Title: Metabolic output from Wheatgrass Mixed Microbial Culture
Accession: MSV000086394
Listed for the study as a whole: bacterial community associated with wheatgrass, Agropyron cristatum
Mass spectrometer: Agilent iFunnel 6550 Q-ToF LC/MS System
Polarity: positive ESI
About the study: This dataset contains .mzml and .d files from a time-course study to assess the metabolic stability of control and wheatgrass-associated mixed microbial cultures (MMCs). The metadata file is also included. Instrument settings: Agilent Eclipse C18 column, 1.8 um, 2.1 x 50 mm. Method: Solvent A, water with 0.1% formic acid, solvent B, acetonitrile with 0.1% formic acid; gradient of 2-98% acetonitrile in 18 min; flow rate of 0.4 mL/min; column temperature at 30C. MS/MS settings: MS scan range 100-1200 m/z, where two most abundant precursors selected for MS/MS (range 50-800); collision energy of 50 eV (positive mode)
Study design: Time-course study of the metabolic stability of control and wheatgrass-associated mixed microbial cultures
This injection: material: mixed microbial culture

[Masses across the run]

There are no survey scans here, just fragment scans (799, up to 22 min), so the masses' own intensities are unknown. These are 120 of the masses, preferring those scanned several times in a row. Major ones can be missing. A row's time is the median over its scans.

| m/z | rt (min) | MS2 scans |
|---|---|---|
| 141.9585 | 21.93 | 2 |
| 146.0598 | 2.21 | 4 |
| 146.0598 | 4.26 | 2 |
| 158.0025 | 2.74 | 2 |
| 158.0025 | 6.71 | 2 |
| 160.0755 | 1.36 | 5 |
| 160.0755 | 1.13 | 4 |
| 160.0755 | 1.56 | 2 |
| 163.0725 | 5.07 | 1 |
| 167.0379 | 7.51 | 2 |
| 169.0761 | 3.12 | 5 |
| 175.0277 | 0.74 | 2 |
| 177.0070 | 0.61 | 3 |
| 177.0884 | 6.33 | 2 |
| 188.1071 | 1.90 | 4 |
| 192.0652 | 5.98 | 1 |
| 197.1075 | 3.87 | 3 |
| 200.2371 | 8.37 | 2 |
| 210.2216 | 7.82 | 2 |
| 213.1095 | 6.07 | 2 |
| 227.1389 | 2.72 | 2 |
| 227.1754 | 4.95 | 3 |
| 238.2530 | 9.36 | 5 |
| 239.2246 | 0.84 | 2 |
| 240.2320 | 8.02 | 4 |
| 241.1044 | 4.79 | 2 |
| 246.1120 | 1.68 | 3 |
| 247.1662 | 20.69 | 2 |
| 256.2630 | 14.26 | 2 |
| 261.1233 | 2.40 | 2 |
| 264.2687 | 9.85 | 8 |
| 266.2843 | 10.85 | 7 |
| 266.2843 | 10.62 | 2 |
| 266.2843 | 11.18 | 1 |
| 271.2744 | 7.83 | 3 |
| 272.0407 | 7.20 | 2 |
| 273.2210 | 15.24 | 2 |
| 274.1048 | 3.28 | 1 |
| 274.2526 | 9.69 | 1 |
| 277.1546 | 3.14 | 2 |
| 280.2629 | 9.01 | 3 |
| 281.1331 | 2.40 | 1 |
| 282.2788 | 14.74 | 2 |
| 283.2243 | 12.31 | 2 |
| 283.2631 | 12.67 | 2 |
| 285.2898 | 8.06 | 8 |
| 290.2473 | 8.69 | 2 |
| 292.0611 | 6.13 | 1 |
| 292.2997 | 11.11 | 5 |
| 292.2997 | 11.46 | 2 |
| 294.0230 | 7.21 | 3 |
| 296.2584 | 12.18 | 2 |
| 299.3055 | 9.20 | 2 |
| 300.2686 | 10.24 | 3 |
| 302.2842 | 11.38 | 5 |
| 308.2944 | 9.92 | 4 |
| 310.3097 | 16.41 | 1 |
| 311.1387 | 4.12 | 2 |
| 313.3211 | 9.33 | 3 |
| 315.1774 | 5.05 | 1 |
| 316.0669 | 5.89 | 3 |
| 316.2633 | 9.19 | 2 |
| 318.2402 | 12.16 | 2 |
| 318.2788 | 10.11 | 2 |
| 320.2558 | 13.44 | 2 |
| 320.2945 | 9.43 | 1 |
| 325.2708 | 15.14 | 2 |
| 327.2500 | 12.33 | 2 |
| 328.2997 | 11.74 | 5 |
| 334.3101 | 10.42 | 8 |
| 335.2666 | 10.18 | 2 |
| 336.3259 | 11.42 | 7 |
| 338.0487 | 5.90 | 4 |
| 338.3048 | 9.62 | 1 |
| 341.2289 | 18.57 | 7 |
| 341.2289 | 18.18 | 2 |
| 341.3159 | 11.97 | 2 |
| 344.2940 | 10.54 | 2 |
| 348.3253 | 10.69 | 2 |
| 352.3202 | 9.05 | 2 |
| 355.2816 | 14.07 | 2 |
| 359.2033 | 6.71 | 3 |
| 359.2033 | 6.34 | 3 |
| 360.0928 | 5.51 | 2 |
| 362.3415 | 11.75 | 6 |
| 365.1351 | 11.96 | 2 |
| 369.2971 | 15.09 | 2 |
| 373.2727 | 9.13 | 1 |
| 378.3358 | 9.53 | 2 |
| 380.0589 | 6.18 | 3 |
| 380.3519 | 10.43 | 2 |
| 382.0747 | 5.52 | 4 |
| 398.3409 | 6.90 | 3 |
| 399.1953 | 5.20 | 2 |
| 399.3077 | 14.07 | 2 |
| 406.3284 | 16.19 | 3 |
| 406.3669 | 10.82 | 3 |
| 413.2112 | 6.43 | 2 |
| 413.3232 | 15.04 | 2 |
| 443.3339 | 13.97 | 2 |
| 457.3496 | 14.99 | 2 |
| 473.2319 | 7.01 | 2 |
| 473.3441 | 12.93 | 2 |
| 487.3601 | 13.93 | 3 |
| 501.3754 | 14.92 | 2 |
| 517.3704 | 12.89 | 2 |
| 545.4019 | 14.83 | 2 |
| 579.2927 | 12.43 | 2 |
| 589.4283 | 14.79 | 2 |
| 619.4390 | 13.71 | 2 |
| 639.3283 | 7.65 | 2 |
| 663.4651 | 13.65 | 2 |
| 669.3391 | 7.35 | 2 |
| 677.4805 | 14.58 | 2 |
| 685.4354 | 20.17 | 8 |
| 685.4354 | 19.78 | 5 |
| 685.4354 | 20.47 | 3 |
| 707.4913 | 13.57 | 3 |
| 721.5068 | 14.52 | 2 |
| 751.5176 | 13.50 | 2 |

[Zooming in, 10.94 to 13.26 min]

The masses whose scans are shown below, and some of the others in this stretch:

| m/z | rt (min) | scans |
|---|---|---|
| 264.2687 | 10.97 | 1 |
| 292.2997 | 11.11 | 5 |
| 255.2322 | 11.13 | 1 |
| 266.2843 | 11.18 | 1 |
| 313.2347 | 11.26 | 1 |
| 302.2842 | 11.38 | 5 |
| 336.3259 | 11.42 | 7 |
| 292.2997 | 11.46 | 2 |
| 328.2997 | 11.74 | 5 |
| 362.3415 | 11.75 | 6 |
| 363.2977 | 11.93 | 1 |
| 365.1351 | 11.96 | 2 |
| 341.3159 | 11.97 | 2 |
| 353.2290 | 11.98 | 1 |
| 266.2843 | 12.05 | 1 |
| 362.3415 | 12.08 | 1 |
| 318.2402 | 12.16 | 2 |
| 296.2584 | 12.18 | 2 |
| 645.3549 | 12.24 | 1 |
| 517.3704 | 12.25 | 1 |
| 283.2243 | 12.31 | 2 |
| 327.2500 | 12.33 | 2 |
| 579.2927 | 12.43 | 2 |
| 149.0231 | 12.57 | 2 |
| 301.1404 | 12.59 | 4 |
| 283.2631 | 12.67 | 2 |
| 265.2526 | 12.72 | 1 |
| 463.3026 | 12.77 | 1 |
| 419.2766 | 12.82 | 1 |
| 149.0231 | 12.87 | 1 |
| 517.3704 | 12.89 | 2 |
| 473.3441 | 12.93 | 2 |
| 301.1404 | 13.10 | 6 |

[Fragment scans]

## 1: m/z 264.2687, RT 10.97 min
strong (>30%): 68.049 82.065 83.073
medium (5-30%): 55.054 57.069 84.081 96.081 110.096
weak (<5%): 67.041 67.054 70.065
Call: Ion C18H34N+, likely [M+H]+ of C18H33N; structure open.
Fragment ions:
55.054 C4H7+
57.069 C4H9+
67.054 C5H7+
68.049 C4H6N+
82.065 C5H8N+
84.081 C5H10N+
96.081 C6H10N+
110.096 C7H12N+

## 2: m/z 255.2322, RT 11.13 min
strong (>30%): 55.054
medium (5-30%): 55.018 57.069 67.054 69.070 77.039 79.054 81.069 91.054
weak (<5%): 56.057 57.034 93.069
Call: Ion C16H31O2+, likely [M+H]+ of C16H30O2; structure open.
Fragment ions:
55.018 C3H3O+
55.054 C4H7+
57.069 C4H9+
67.054 C5H7+
69.070 C5H9+
77.039 C6H5+
79.054 C6H7+
81.069 C6H9+
91.054 C7H7+

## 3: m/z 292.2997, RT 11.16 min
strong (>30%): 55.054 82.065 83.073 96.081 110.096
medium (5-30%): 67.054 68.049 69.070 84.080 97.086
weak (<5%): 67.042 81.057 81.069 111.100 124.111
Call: Ion C20H38N+, likely [M+H]+ of C20H37N; structure open.
Fragment ions:
55.054 C4H7+
67.054 C5H7+
68.049 C4H6N+
69.070 C5H9+
81.069 C6H9+
82.065 C5H8N+
84.080 C5H10N+
96.081 C6H10N+
110.096 C7H12N+
Chance of each structure for C20H37N [M+H]+:
CCCCCCC=CCCCCCCCC1CCN=C1C (in silico): 10%
other: 90%

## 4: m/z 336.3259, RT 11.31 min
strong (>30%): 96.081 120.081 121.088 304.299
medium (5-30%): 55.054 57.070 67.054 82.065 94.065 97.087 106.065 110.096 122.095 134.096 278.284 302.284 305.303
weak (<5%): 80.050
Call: Tentative composition C22H42NO+.
Fragment ions:
55.054 C4H7+
57.070 C4H9+
67.054 C5H7+
80.050 C5H6N+
82.065 C5H8N+
94.065 C6H8N+
96.081 C6H10N+
106.065 C7H8N+
110.096 C7H12N+
120.081 C8H10N+
121.088 C8H11N+•
134.096 C9H12N+
278.284 C19H36N+ (C3H6O lost)
302.284 C21H36N+
304.299 C21H38N+ (CH4O lost)

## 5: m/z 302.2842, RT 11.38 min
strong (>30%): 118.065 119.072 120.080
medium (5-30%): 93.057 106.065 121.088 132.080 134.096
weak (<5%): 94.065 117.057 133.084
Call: Ion formula C21H36N+; adduct and structure open. Class: Pyridines and derivatives.
Fragment ions:
94.065 C6H8N+
106.065 C7H8N+
118.065 C8H8N+
119.072 C8H9N+•
120.080 C8H10N+
121.088 C8H11N+•
132.080 C9H10N+
134.096 C9H12N+

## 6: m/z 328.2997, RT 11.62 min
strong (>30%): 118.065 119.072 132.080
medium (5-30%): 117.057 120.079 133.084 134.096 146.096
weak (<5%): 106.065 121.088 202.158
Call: Tentative composition C23H38N+.
Fragment ions:
118.065 C8H8N+
119.072 C8H9N+•
132.080 C9H10N+
134.096 C9H12N+
146.096 C10H12N+

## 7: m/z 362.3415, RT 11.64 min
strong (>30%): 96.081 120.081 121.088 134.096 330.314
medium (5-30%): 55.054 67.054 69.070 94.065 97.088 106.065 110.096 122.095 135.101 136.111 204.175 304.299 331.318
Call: Tentative composition C24H44NO+.
Fragment ions:
55.054 C4H7+
67.054 C5H7+
69.070 C5H9+
94.065 C6H8N+
96.081 C6H10N+
106.065 C7H8N+
110.096 C7H12N+
120.081 C8H10N+
121.088 C8H11N+•
122.095 C8H12N+
134.096 C9H12N+
136.111 C9H14N+
204.175 C14H22N+
304.299 C21H38N+ (C3H6O lost)
330.314 C23H40N+ (CH4O lost)

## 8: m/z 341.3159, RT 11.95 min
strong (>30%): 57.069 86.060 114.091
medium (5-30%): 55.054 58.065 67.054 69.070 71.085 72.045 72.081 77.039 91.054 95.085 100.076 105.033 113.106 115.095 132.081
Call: Ion C20H41N2O2+, likely [M+H]+ of C20H40N2O2; structure open.
Fragment ions:
55.054 C4H7+
57.069 C4H9+
58.065 C3H8N+
67.054 C5H7+
69.070 C5H9+
71.085 C5H11+
72.045 C3H6NO+
72.081 C4H10N+
77.039 C6H5+
86.060 C4H8NO+
91.054 C7H7+
95.085 C7H11+
100.076 C5H10NO+
105.033 C7H5O+
113.106 C6H13N2+
114.091 C6H12NO+
132.081 C9H10N+

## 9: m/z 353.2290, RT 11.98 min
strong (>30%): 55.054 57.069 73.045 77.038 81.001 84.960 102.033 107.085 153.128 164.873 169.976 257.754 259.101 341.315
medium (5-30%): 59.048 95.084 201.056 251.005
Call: Tentative composition C18H34NaO5+. The call may need more than this one scan. Some main peaks are unassigned, so the spectrum may be mixed.

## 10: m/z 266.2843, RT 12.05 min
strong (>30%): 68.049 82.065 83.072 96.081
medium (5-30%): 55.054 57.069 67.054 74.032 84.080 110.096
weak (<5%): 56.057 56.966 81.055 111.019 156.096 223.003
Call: Tentatively 5-methyl-4-tridecyl-3,4-dihydro-2H-pyrrole, CCCCCCCCCCCCCC1CCN=C1C or a related isomer (C18H35N, [M+H]+).
Fragment ions:
55.054 C4H7+
57.069 C4H9+
67.054 C5H7+
68.049 C4H6N+
82.065 C5H8N+
84.080 C5H10N+
96.081 C6H10N+
110.096 C7H12N+

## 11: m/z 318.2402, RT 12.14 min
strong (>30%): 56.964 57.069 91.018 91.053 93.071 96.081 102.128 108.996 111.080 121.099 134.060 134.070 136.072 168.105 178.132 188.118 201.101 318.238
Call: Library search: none. Formula: undetermined. Fragments with one fitting formula: 102.128 C6H16N+, 96.081 C6H10N+.

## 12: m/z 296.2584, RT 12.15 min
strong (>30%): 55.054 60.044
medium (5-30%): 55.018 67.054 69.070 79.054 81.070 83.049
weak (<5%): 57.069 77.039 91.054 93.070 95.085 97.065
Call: Ion C18H34NO2+, likely [M+H]+ of C18H33NO2; structure open.
Fragment ions:
55.018 C3H3O+
55.054 C4H7+
60.044 C2H6NO+
67.054 C5H7+
69.070 C5H9+
77.039 C6H5+
79.054 C6H7+
81.070 C6H9+
83.049 C5H7O+
93.070 C7H9+
95.085 C7H11+

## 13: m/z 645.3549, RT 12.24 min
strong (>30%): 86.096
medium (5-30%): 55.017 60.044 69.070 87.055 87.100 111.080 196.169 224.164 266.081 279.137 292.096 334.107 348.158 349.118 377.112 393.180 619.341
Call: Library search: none. Formula: undetermined. Fragments with one fitting formula: 87.055 C3H7N2O+, 86.096 C5H12N+, 69.070 C5H9+, 60.044 C2H6NO+, 55.017 C3H3O+. Commonly read as 86.096 (leucine or isoleucine immonium), though other structures fit.

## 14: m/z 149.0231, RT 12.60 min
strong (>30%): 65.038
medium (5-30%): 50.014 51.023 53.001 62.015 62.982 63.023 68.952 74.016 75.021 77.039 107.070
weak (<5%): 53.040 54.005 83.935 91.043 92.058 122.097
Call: Ion formula C8H5O3+; adduct and structure open. A better scan would help confirm this.
Fragment ions:
50.014 C4H2+•
51.023 C4H3+ (C4H2O3 lost)
53.001 C3HO+ (C5H4O2 lost)
63.023 C5H3+ (C3H2O3 lost)
65.038 C5H5+ (C3O3 lost)
77.039 C6H5+ (C2O3 lost)

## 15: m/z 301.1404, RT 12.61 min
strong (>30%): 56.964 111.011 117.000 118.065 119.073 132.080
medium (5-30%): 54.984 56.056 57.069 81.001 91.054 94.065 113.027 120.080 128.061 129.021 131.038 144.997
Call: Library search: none. Formula: undetermined. Fragments with one fitting formula: 132.080 C9H10N+, 118.065 C8H8N+, 94.065 C6H8N+, 91.054 C7H7+, 57.069 C4H9+.

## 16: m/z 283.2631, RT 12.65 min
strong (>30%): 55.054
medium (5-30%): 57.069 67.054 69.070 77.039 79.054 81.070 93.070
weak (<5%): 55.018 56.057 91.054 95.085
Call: Ion formula C18H35O2+; adduct and structure open. Class: Fatty Acyls.
Fragment ions:
55.054 C4H7+
57.069 C4H9+
67.054 C5H7+
69.070 C5H9+
77.039 C6H5+
79.054 C6H7+
81.070 C6H9+
91.054 C7H7+
93.070 C7H9+

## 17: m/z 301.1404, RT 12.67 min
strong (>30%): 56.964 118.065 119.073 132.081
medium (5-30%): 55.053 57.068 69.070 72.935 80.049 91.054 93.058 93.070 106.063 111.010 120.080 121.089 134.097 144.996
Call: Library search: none. Formula: undetermined. Fragments with one fitting formula: 132.081 C9H10N+, 120.080 C8H10N+, 118.065 C8H8N+, 93.070 C7H9+, 91.054 C7H7+, 80.049 C5H6N+, 69.070 C5H9+, 55.053 C4H7+. Commonly read as 120.080 (phenylalanine immonium), 91.054 (benzyl or tropylium), though other structures fit.

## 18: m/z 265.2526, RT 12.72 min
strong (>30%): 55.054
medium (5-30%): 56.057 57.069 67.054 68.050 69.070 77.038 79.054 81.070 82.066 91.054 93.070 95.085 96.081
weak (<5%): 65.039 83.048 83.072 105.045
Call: Ion formula C18H33O+; adduct and structure open.
Fragment ions:
55.054 C4H7+
57.069 C4H9+
65.039 C5H5+
67.054 C5H7+
69.070 C5H9+
77.038 C6H5+
79.054 C6H7+
81.070 C6H9+
83.048 C5H7O+
91.054 C7H7+
93.070 C7H9+
95.085 C7H11+

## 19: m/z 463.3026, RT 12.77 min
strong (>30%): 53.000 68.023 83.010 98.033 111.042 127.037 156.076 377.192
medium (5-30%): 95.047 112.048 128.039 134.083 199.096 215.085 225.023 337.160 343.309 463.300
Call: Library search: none. Formula candidates: C25H44NaO6+, score 0.16.

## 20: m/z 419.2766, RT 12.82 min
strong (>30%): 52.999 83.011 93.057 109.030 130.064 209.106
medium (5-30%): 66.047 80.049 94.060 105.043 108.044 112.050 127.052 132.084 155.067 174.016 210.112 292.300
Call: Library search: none. Formula: undetermined. Fragments with one fitting formula: 112.050 C4H6N3O+, 108.044 C6H6NO+, 80.049 C5H6N+.

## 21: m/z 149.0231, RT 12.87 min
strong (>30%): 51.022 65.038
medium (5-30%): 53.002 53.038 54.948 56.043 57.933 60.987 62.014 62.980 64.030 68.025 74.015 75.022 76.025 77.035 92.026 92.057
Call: Ion formula C8H5O3+; adduct and structure open. A better scan would help confirm this.
Fragment ions:
51.022 C4H3+ (C4H2O3 lost)
53.002 C3HO+ (C5H4O2 lost)
64.030 C5H4+•
65.038 C5H5+ (C3O3 lost)

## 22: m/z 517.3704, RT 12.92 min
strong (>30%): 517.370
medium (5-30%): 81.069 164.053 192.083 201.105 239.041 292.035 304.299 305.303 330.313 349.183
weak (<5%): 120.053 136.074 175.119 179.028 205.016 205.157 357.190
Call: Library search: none. Formula: undetermined. Fragments with one fitting formula: 81.069 C6H9+.

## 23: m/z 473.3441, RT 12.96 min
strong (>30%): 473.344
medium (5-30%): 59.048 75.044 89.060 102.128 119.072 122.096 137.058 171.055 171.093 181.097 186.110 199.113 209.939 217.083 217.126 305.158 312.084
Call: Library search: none. Formula: undetermined. Fragments with one fitting formula: 122.096 C8H12N+, 102.128 C6H16N+, 89.060 C4H9O2+, 75.044 C3H7O2+. Commonly read as 89.060 (polyethylene glycol unit), though other structures fit.

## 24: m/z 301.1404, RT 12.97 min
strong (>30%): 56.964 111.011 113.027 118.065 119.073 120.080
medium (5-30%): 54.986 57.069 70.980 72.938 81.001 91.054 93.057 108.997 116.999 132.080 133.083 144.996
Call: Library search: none. Formula: undetermined. Fragments with one fitting formula: 132.080 C9H10N+, 120.080 C8H10N+, 118.065 C8H8N+, 91.054 C7H7+. Commonly read as 120.080 (phenylalanine immonium), 91.054 (benzyl or tropylium), though other structures fit.

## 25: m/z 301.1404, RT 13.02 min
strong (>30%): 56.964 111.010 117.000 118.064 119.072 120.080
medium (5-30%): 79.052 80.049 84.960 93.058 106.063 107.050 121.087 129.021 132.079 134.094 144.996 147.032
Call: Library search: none. Formula: undetermined. Fragments with one fitting formula: 118.064 C8H8N+, 107.050 C7H7O+.

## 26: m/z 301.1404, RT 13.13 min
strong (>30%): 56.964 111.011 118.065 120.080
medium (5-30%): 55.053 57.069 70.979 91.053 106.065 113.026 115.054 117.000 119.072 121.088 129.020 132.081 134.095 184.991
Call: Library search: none. Formula: undetermined. Fragments with one fitting formula: 132.081 C9H10N+, 120.080 C8H10N+, 118.065 C8H8N+, 115.054 C9H7+, 106.065 C7H8N+. Commonly read as 120.080 (phenylalanine immonium), though other structures fit.

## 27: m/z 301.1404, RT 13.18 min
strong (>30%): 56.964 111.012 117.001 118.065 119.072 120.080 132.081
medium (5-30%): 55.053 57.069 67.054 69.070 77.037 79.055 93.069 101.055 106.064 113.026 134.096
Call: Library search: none. Formula: undetermined. Fragments with one fitting formula: 134.096 C9H12N+, 132.081 C9H10N+, 120.080 C8H10N+, 118.065 C8H8N+, 93.069 C7H9+, 69.070 C5H9+, 67.054 C5H7+. Commonly read as 120.080 (phenylalanine immonium), though other structures fit.

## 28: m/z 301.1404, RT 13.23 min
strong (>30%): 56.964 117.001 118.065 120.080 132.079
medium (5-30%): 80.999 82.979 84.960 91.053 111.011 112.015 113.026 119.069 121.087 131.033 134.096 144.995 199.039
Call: Tentative composition C14H17N6O2+. Some main peaks are unassigned, so the spectrum may be mixed.

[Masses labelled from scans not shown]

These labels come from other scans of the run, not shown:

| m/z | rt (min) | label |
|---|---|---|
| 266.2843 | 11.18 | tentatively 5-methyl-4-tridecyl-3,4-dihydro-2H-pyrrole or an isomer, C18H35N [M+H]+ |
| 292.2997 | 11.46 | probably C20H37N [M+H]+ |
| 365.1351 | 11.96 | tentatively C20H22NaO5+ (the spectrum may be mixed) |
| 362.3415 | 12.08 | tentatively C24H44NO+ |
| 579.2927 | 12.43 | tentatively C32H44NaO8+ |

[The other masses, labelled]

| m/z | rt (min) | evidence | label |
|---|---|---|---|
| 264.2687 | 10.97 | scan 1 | probably C18H33N [M+H]+ |
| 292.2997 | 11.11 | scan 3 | probably C20H37N [M+H]+ |
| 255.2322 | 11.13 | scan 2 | probably C16H30O2 [M+H]+ |
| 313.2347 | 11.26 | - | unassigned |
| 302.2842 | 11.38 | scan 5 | C21H36N+ |
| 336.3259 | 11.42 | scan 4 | tentatively C22H42NO+ |
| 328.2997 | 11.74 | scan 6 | tentatively C23H38N+ |
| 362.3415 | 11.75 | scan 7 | tentatively C24H44NO+ |
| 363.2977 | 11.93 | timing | probably [M+Na]+ of the molecule that gives 341.3159 (C20H40N2O2) |
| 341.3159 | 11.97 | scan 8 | probably C20H40N2O2 [M+H]+ |
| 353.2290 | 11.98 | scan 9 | tentatively C18H34NaO5+ (the spectrum may be mixed) |
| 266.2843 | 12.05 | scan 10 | tentatively 5-methyl-4-tridecyl-3,4-dihydro-2H-pyrrole or an isomer, C18H35N [M+H]+ |
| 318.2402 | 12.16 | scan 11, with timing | probably [M+Na]+ of the molecule that gives 296.2584 (C18H33NO2) |
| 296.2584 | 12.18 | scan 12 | probably C18H33NO2 [M+H]+ |
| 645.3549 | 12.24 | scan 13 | unassigned |
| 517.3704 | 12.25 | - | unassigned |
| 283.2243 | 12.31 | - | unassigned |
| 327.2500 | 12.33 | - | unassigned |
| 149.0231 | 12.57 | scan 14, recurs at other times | probably C8H5O3+ (perhaps background, or a peak's tail) |
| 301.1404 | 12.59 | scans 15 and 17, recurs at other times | unassigned (perhaps background, or a peak's tail) |
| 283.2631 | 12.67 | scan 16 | C18H35O2+ |
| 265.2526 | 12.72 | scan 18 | C18H33O+ |
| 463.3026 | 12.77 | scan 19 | unassigned |
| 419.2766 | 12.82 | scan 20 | unassigned |
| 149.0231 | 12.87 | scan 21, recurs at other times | probably C8H5O3+ (perhaps background, or a peak's tail) |
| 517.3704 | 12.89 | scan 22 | unassigned |
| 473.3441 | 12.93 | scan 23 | unassigned |
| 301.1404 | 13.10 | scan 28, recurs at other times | tentatively C14H17N6O2+ (the spectrum may be mixed) (perhaps background, or a peak's tail) |

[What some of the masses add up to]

- At 11.97 min, 2 masses probably come from one molecule, C20H40N2O2: 341.3159 [M+H]+ and 363.2977 [M+Na]+.
- At 12.18 min, 2 masses probably come from one molecule, C18H33NO2: 296.2584 [M+H]+ and 318.2402 [M+Na]+.